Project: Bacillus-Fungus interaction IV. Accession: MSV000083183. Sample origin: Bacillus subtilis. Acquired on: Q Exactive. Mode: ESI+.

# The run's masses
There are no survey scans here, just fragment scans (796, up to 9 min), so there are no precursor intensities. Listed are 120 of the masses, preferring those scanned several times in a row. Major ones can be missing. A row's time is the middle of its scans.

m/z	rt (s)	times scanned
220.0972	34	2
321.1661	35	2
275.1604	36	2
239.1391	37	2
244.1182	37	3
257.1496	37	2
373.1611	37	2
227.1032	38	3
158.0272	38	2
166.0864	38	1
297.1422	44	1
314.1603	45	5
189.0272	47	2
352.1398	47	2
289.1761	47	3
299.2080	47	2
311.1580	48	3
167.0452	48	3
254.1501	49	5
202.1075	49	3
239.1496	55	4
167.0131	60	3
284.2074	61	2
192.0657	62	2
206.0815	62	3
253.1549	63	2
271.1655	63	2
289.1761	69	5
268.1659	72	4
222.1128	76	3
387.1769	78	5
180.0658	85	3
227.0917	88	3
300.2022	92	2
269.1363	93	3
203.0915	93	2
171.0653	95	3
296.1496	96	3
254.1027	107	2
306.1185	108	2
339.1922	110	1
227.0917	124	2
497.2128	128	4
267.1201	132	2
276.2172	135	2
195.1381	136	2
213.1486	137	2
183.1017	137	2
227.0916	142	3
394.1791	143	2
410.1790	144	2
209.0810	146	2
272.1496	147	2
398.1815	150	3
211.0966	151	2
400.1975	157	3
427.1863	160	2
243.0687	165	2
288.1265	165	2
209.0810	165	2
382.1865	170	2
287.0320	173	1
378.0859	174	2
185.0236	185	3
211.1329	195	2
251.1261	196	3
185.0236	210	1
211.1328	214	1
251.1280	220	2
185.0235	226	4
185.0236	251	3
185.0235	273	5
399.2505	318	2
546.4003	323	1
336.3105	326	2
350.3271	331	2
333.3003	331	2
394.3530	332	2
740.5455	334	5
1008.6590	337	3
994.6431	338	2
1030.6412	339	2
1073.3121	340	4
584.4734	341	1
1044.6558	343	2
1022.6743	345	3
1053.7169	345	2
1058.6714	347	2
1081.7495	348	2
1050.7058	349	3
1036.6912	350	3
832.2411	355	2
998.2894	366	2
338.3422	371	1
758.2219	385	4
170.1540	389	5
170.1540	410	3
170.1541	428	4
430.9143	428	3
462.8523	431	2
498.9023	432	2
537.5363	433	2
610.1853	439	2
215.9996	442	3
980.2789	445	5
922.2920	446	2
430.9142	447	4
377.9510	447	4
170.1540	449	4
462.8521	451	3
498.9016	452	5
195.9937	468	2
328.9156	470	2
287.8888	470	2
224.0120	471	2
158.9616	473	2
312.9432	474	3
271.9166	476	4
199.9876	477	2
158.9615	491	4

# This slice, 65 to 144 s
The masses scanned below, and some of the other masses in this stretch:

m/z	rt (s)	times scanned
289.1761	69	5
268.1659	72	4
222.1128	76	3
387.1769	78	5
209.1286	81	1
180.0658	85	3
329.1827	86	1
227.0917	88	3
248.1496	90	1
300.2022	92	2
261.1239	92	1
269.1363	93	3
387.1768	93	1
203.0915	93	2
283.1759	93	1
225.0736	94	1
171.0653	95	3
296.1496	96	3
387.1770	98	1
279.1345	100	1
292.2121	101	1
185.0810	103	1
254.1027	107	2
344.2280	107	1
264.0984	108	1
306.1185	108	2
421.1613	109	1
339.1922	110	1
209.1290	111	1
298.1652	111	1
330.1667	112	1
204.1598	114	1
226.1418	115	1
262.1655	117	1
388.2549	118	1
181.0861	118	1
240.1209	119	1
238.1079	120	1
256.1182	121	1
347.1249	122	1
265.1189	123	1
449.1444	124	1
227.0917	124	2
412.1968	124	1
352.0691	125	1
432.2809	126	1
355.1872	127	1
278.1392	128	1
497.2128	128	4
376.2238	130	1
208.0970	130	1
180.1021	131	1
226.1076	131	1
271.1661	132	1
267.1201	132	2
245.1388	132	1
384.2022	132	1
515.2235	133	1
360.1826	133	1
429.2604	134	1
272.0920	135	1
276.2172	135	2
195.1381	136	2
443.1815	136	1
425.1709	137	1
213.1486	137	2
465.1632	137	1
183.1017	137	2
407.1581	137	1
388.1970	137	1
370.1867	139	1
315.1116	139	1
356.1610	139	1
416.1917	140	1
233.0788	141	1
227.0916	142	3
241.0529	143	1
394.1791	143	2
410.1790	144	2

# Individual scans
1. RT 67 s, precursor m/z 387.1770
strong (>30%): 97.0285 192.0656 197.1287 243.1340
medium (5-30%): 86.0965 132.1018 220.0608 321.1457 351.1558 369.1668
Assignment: Ion formula probably C17H27N2O8+. (p = 0.64).
Fragment ions: 86.0965: C5H12N+; 97.0285: C5H5O2+; 132.1018: C6H14NO2+; 192.0656: C10H10NO3+; 197.1287: C10H17N2O2+; 243.1340: C11H19N2O4+; 321.1457: C16H21N2O5+; 351.1558: C17H23N2O6+ loss of 2 H2O; 369.1668: C17H25N2O7+ loss of H2O

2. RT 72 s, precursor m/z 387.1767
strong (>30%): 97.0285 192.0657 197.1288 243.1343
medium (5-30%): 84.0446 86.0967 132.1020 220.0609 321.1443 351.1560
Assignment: Ion formula probably C17H27N2O8+. (p = 0.64).
Fragment ions: 84.0446: C4H6NO+; 86.0967: C5H12N+; 97.0285: C5H5O2+; 132.1020: C6H14NO2+; 192.0657: C10H10NO3+; 197.1288: C10H17N2O2+; 243.1343: C11H19N2O4+; 321.1443: C16H21N2O5+; 351.1560: C17H23N2O6+ loss of 2 H2O

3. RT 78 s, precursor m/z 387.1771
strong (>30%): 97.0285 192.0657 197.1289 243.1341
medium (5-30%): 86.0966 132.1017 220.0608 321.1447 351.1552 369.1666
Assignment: Ion formula probably C17H27N2O8+. (p = 0.64).
Fragment ions: 86.0966: C5H12N+; 97.0285: C5H5O2+; 132.1017: C6H14NO2+; 192.0657: C10H10NO3+; 197.1289: C10H17N2O2+; 243.1341: C11H19N2O4+; 321.1447: C16H21N2O5+; 351.1552: C17H23N2O6+ loss of 2 H2O; 369.1666: C17H25N2O7+ loss of H2O

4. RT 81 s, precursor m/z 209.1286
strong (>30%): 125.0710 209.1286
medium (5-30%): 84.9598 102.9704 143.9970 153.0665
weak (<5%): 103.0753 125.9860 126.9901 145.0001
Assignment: Ion formula probably C11H17N2O2+. Possibly formed in the source. (p = 0.68).
Fragment ions: 103.0753: C5H11O2+; 125.0710: C6H9N2O+ loss of C5H8O; 153.0665: C7H9N2O2+ loss of C4H8; 209.1286: C11H17N2O2+ (precursor)

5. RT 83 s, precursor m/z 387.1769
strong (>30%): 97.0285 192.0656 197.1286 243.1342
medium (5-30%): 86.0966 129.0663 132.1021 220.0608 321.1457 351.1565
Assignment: Ion formula probably C17H27N2O8+. (p = 0.64).
Fragment ions: 86.0966: C5H12N+; 97.0285: C5H5O2+; 129.0663: C5H9N2O2+; 132.1021: C6H14NO2+; 192.0656: C10H10NO3+; 197.1286: C10H17N2O2+; 243.1342: C11H19N2O4+; 321.1457: C16H21N2O5+; 351.1565: C17H23N2O6+ loss of 2 H2O

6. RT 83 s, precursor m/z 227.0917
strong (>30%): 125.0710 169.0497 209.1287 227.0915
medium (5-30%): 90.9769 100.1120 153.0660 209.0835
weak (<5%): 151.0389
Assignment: Ion formula probably C11H15O5+. Some main peaks are unassigned, so the spectrum may be mixed.

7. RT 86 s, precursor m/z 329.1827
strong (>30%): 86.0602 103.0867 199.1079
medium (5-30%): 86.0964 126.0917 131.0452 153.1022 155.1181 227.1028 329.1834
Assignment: C14H25N4O5+; most likely C14H24N4O5 as [M+H]+. No structure assigned. (p = 0.79). Class: Carboxylic acids and derivatives.
Fragment ions: 86.0602: C4H8NO+; 86.0964: C5H12N+; 103.0867: C4H11N2O+; 126.0917: C7H12NO+; 131.0452: C4H7N2O3+; 153.1022: C8H13N2O+; 155.1181: C8H15N2O+; 199.1079: C9H15N2O3+; 227.1028: C10H15N2O4+; 329.1834: C14H25N4O5+ (precursor)

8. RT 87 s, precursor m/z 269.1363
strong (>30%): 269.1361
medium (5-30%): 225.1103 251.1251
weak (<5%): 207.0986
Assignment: Ion formula probably C12H22NaO5+. (p = 0.67).
Fragment ions: 207.0986: C10H16NaO3+ loss of C2H6O2; 225.1103: C10H18NaO4+ loss of C2H4O; 251.1251: C12H20NaO4+ loss of H2O; 269.1361: C12H22NaO5+ (precursor)

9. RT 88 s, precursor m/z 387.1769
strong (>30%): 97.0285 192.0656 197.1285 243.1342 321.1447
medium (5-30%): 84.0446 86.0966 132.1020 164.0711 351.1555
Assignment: Ion formula probably C17H27N2O8+. (p = 0.64).
Fragment ions: 84.0446: C4H6NO+; 86.0966: C5H12N+; 97.0285: C5H5O2+; 132.1020: C6H14NO2+; 164.0711: C9H10NO2+; 192.0656: C10H10NO3+; 197.1285: C10H17N2O2+; 243.1342: C11H19N2O4+; 321.1447: C16H21N2O5+; 351.1555: C17H23N2O6+ loss of 2 H2O

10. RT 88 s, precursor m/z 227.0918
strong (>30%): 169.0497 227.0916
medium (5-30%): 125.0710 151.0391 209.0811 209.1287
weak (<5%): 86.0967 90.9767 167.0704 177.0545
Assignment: Ion formula probably C11H15O5+. (p = 0.64).
Fragment ions: 151.0391: C8H7O3+ loss of C3H8O2; 169.0497: C8H9O4+ loss of C3H6O; 177.0545: C10H9O3+; 209.0811: C11H13O4+ loss of H2O; 227.0916: C11H15O5+ (precursor)
Possible structures for C11H14O5 [M+H]+ (probability): 2,6-dimethoxy-1-acetonylquinol, COC1=CC(=O)C=C(OC)C1(O)CC(C)=O, p=0.41; something else, p=0.59

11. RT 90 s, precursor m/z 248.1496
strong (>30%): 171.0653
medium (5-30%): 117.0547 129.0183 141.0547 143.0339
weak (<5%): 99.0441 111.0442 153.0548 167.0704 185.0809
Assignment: Ion formula probably C11H22NO5+. (p = 0.81).
Fragment ions: 117.0547: C5H9O3+; 129.0183: C5H5O4+; 167.0704: C9H11O3+; 171.0653: C8H11O4+; 185.0809: C9H13O4+

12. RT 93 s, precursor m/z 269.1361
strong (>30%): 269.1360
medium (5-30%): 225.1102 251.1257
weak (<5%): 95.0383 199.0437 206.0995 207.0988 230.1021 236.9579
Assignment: Ion formula probably C12H22NaO5+. (p = 0.67).
Fragment ions: 207.0988: C10H16NaO3+ loss of C2H6O2; 225.1102: C10H18NaO4+ loss of C2H4O; 251.1257: C12H20NaO4+ loss of H2O; 269.1360: C12H22NaO5+ (precursor)

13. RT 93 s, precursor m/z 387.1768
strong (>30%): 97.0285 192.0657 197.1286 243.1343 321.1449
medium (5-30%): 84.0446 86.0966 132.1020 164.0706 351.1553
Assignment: Ion formula probably C17H27N2O8+. (p = 0.64).
Fragment ions: 84.0446: C4H6NO+; 86.0966: C5H12N+; 97.0285: C5H5O2+; 132.1020: C6H14NO2+; 164.0706: C9H10NO2+; 192.0657: C10H10NO3+; 197.1286: C10H17N2O2+; 243.1343: C11H19N2O4+; 321.1449: C16H21N2O5+; 351.1553: C17H23N2O6+ loss of 2 H2O

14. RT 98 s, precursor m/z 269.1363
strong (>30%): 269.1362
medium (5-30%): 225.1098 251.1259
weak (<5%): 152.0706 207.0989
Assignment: Ion formula probably C12H22NaO5+. (p = 0.67).
Fragment ions: 207.0989: C10H16NaO3+ loss of C2H6O2; 225.1098: C10H18NaO4+ loss of C2H4O; 251.1259: C12H20NaO4+ loss of H2O; 269.1362: C12H22NaO5+ (precursor)

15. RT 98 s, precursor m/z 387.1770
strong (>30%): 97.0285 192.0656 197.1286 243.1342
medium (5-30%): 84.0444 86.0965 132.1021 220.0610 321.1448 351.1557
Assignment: Ion formula probably C17H27N2O8+. (p = 0.64).
Fragment ions: 84.0444: C4H6NO+; 86.0965: C5H12N+; 97.0285: C5H5O2+; 132.1021: C6H14NO2+; 192.0656: C10H10NO3+; 197.1286: C10H17N2O2+; 243.1342: C11H19N2O4+; 321.1448: C16H21N2O5+; 351.1557: C17H23N2O6+ loss of 2 H2O

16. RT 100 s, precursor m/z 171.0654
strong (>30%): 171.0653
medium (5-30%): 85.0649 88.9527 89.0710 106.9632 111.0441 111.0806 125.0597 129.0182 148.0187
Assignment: C8H11O4+; most likely C8H10O4 as [M+H]+. No structure assigned. This scan alone may not settle the call. (p = 0.87).
Fragment ions: 85.0649: C5H9O+ loss of C3H2O3; 111.0441: C6H7O2+ loss of C2H4O2; 125.0597: C7H9O2+ loss of CH2O2; 129.0182: C5H5O4+ loss of C3H6; 171.0653: C8H11O4+ (precursor)
Possible structures for C8H10O4 [M+H]+ (probability): 3-acetyl-6-methyloxane-2,4-dione, CC(=O)C1C(=O)CC(C)OC1=O, p=0.12; something else, p=0.88

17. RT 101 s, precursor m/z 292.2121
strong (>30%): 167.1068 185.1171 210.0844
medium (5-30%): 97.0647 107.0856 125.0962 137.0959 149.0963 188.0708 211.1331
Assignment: Ion formula probably C14H30NO5+. Some main peaks are unassigned, so the spectrum may be mixed.

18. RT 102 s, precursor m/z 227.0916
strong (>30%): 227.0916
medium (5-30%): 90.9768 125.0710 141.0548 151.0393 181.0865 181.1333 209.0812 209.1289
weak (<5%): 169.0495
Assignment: Precursor loses H2O to 209.0812, CH2O2 to 181.0865. Low-mass fragments fit 141.0548 C7H9O3+. No formula scored well. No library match.

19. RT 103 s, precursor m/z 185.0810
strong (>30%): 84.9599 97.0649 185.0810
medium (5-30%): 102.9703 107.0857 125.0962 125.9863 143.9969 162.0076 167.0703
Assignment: Ion formula probably C9H13O4+.

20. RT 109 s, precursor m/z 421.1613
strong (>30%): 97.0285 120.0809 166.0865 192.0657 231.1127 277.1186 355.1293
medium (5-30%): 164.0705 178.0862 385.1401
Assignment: Ion formula probably C20H25N2O8+. (p = 0.54).
Fragment ions: 97.0285: C5H5O2+; 120.0809: C8H10N+; 164.0705: C9H10NO2+; 166.0865: C9H12NO2+; 178.0862: C10H12NO2+; 192.0657: C10H10NO3+; 231.1127: C13H15N2O2+; 277.1186: C14H17N2O4+; 355.1293: C19H19N2O5+; 385.1401: C20H21N2O6+ loss of 2 H2O

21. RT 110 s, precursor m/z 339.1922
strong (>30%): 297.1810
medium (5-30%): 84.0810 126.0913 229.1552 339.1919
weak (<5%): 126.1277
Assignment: Ion formula probably C17H27N2O5+. This ion alone may not settle the call. (p = 0.64).
Fragment ions: 84.0810: C5H10N+; 126.0913: C7H12NO+; 229.1552: C11H21N2O3+; 297.1810: C15H25N2O4+ loss of C2H2O; 339.1919: C17H27N2O5+ (precursor)

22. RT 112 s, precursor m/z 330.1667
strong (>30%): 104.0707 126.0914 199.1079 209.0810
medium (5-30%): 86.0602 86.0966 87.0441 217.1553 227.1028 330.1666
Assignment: Tentative formulas, best first: C14H24N3O6+ 0.58. The first would be C14H23N3O6 as [M+H]+. Under C14H24N3O6+: fragments: 227.1028 C10H15N2O4+, 217.1553 C10H21N2O3+, 209.0810 C11H13O4+, 199.1079 C9H15N2O3+, 126.0914 C7H12NO+, 104.0707 C4H10NO2+, 87.0441 C4H7O2+, 86.0966 C5H12N+, 86.0602 C4H8NO+. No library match.

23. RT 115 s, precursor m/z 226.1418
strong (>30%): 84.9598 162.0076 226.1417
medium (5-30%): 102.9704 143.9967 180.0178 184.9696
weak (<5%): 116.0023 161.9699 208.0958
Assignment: The ion is C10H21NNaO3+. This ion alone may not settle the call. Some main peaks are unassigned, so the spectrum may be mixed.

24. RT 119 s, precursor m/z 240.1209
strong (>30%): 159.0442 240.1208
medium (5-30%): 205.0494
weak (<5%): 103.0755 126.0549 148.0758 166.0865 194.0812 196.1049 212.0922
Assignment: Ion formula probably C10H19NNaO4+. This ion alone may not settle the call.

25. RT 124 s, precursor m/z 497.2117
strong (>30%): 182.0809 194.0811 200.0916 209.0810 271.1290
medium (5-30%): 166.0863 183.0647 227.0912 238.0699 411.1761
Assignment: No formula scored well. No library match.

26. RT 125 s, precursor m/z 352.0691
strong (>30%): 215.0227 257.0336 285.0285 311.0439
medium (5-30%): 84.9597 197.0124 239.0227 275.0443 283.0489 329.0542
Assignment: Likely metal adduct ion. (p = 0.76)

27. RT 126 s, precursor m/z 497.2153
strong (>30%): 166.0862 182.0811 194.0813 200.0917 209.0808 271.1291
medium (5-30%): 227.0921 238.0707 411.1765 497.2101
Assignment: Tentative formulas, best first: C23H33N2O10+ 0.09. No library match.

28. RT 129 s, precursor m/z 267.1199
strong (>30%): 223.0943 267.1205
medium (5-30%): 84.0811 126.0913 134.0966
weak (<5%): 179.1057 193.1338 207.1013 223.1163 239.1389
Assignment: Low-mass fragments fit 134.0966 C9H12N+. No formula scored well. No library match.

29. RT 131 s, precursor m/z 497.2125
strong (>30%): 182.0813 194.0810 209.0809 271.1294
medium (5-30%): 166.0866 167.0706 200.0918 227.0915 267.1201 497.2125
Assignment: Tentative formulas, best first: C23H33N2O10+ 0.28. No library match.

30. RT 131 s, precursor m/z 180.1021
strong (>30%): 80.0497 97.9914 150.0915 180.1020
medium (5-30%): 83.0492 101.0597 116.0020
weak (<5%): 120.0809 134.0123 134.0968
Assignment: The ion is C10H14NO2+. (p = 0.96).
Fragment ions: 80.0497: C5H6N+; 83.0492: C5H7O+ loss of C5H7NO; 101.0597: C5H9O2+ loss of C5H5N; 120.0809: C8H10N+ loss of C2H4O2; 134.0968: C9H12N+ loss of CH2O2; 150.0915: C9H12NO+ loss of CH2O; 180.1020: C10H14NO2+ (precursor)

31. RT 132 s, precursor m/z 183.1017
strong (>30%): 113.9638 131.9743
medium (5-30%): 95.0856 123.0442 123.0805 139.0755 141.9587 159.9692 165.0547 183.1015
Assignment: Ion formula probably C10H15O3+. Some main peaks are unassigned, so the spectrum may be mixed.

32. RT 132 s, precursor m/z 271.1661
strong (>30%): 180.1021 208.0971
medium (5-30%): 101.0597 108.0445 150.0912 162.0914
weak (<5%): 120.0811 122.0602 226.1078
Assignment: Ion formula probably C13H23N2O4+. (p = 0.51).
Fragment ions: 101.0597: C5H9O2+; 108.0445: C6H6NO+; 120.0811: C8H10N+; 122.0602: C7H8NO+; 150.0912: C9H12NO+; 162.0914: C10H12NO+; 180.1021: C10H14NO2+ loss of C3H9NO2; 208.0971: C11H14NO3+; 226.1078: C11H16NO4+ loss of C2H7N

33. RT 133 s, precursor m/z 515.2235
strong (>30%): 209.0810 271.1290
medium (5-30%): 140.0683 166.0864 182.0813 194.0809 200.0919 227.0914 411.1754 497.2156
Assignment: Ion formula probably C23H35N2O11+. (p = 0.51).
Fragment ions: 166.0864: C9H12NO2+; 182.0813: C9H12NO3+; 194.0809: C10H12NO3+; 200.0919: C9H14NO4+; 209.0810: C11H13O4+; 227.0914: C11H15O5+; 271.1290: C12H19N2O5+; 411.1754: C19H27N2O8+; 497.2156: C23H33N2O10+ loss of H2O

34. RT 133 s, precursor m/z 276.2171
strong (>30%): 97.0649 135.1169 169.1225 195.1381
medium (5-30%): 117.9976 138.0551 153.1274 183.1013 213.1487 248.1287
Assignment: Ion formula probably C14H30NO4+. (p = 0.76).
Fragment ions: 97.0649: C6H9O+; 135.1169: C10H15+; 195.1381: C12H19O2+; 213.1487: C12H21O3+

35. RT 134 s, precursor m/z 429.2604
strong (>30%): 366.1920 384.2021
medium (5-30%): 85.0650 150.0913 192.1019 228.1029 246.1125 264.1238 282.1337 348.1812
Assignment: Precursor loses C2H7N to 384.2021. Low-mass fragments fit 85.0650 C5H9O+. No formula scored well. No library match.

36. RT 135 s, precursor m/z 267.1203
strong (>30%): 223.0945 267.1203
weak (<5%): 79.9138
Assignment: Ion formula probably C12H20NaO5+. This scan alone may not settle the call. (p = 0.71).
Fragment ions: 223.0945: C10H16NaO4+ loss of C2H4O; 267.1203: C12H20NaO5+ (precursor)

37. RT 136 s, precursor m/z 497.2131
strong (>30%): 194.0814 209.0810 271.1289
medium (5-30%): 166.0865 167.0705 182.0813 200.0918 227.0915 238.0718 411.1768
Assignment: Tentative formulas, best first: C23H33N2O10+ 0.39. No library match.

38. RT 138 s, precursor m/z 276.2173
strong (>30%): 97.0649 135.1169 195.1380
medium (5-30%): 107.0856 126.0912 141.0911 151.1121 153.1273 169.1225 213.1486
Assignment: Ion formula probably C14H30NO4+. (p = 0.76).
Fragment ions: 97.0649: C6H9O+; 107.0856: C8H11+; 135.1169: C10H15+; 141.0911: C8H13O2+; 151.1121: C10H15O+; 195.1380: C12H19O2+; 213.1486: C12H21O3+

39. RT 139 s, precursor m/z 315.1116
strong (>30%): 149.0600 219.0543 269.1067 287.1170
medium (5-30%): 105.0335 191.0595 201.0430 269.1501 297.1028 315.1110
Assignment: Reads as calcium adduct ion (CaC13H23O6+). (p = 0.56)

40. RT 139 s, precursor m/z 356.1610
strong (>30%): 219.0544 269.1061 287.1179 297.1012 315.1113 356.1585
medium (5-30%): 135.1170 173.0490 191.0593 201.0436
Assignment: Ion formula probably C19H22N3O4+. This ion alone may not settle the call.

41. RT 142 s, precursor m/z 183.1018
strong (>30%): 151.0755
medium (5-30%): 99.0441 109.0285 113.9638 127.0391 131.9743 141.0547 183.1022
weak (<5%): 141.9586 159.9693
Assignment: C10H15O3+; most likely C10H14O3 as [M+H]+. No structure assigned. (p = 0.86).
Fragment ions: 99.0441: C5H7O2+ loss of C5H8O; 109.0285: C6H5O2+ loss of C4H10O; 127.0391: C6H7O3+ loss of C4H8; 141.0547: C7H9O3+ loss of C3H6; 151.0755: C9H11O2+ loss of CH4O; 183.1022: C10H15O3+ (precursor)
Possible structures for C10H14O3 [M+H]+ (probability): methyl 2-methyl-5-propan-2-ylfuran-3-carboxylate, COC(=O)c1cc(C(C)C)oc1C, p=0.11; methyl 5,5-dimethyl-3-oxocyclohexene-1-carboxylate, COC(=O)C1=CC(=O)CC(C)(C)C1, p=0.07; something else, p=0.82

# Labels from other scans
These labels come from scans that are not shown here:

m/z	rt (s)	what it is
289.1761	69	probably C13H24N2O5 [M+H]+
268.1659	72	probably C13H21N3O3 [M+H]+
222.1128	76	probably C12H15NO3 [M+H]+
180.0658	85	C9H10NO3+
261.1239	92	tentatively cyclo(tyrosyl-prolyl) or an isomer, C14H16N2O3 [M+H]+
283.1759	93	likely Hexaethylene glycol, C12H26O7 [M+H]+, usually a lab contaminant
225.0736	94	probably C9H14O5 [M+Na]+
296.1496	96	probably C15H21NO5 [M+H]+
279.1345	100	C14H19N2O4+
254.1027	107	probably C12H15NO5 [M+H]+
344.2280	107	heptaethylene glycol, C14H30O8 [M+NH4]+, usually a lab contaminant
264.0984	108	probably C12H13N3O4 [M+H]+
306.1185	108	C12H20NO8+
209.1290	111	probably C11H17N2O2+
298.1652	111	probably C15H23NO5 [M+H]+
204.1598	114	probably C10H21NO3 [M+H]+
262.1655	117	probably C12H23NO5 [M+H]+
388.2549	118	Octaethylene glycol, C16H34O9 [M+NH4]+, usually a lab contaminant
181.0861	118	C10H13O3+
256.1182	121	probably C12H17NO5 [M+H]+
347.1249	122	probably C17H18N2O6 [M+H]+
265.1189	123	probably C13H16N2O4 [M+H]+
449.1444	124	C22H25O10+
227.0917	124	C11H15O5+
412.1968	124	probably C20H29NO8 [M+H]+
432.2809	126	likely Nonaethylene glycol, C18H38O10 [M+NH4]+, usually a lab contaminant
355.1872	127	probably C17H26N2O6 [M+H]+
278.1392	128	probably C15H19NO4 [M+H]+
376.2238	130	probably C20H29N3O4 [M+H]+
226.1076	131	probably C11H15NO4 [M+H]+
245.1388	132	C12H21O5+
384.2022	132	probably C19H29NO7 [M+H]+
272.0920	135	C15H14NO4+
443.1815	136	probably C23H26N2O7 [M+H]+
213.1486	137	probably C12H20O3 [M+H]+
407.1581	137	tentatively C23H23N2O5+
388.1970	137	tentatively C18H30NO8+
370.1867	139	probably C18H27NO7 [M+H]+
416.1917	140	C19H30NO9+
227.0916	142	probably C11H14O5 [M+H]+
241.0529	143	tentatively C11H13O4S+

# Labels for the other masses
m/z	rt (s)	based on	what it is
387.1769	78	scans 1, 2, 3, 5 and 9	tentatively C17H27N2O8+
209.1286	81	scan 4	tentatively C11H17N2O2+
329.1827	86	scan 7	probably C14H24N4O5 [M+H]+
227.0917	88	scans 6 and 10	tentatively C11H15O5+ (the spectrum may be mixed)
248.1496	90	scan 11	tentatively C11H22NO5+
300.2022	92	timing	probably [M+NH4]+ of the molecule that gives 283.1759 (likely Hexaethylene glycol), usually a lab contaminant
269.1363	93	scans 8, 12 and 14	tentatively C12H22NaO5+
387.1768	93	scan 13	tentatively C17H27N2O8+
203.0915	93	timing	probably [M+H]+ of the molecule that gives 225.0736 (C9H14O5)
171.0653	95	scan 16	probably C8H10O4 [M+H]+
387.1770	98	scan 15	tentatively C17H27N2O8+
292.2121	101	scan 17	tentatively C14H30NO5+ (the spectrum may be mixed)
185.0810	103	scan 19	tentatively C9H13O4+
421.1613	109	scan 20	tentatively C20H25N2O8+
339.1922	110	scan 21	tentatively C17H27N2O5+
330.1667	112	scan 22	not assigned
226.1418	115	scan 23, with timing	probably [M+Na]+ of the molecule that gives 204.1598 (C10H21NO3)
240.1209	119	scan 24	tentatively C10H19NNaO4+
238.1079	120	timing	probably [M+H-H2O]+ of the molecule that gives 256.1182 (C12H17NO5)
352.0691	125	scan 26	probably a metal adduct ion
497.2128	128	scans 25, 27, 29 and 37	not assigned
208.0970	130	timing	probably [M+H-H2O]+ of the molecule that gives 226.1076 (C11H15NO4)
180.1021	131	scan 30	C10H14NO2+
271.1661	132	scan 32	tentatively C13H23N2O4+
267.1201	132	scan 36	tentatively C12H20NaO5+
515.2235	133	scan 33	tentatively C23H35N2O11+
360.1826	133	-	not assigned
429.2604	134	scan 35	not assigned
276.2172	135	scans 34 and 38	tentatively C14H30NO4+
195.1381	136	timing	probably [M+H-H2O]+ of the molecule that gives 213.1486 (C12H20O3)
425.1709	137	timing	probably [M+H-H2O]+ of the molecule that gives 443.1815 (C23H26N2O7)
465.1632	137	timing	probably [M+Na]+ of the molecule that gives 443.1815 (C23H26N2O7)
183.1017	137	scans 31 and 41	probably C10H14O3 [M+H]+
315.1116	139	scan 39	probably a calcium adduct ion
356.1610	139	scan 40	tentatively C19H22N3O4+
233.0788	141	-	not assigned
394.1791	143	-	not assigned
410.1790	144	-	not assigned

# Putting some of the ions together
- At 93 s, 2 masses probably come from one molecule, likely Hexaethylene glycol (C12H26O7), usually a lab contaminant: 283.1759 [M+H]+ and 300.2022 [M+NH4]+.
- At 94 s, 2 masses probably come from one molecule, C9H14O5: 225.0736 [M+Na]+ and 203.0915 [M+H]+.
- At 114 s, 2 masses probably come from one molecule, C10H21NO3: 204.1598 [M+H]+ and 226.1418 [M+Na]+.
- At 121 s, 2 masses probably come from one molecule, C12H17NO5: 256.1182 [M+H]+ and 238.1079 [M+H-H2O]+.
- At 131 s, 2 masses probably come from one molecule, C11H15NO4: 226.1076 [M+H]+ and 208.0970 [M+H-H2O]+.
- At 136 s, 3 masses probably come from one molecule, C23H26N2O7: 443.1815 [M+H]+, 465.1632 [M+Na]+ and 425.1709 [M+H-H2O]+.
- At 137 s, 2 masses probably come from one molecule, C12H20O3: 213.1486 [M+H]+ and 195.1381 [M+H-H2O]+.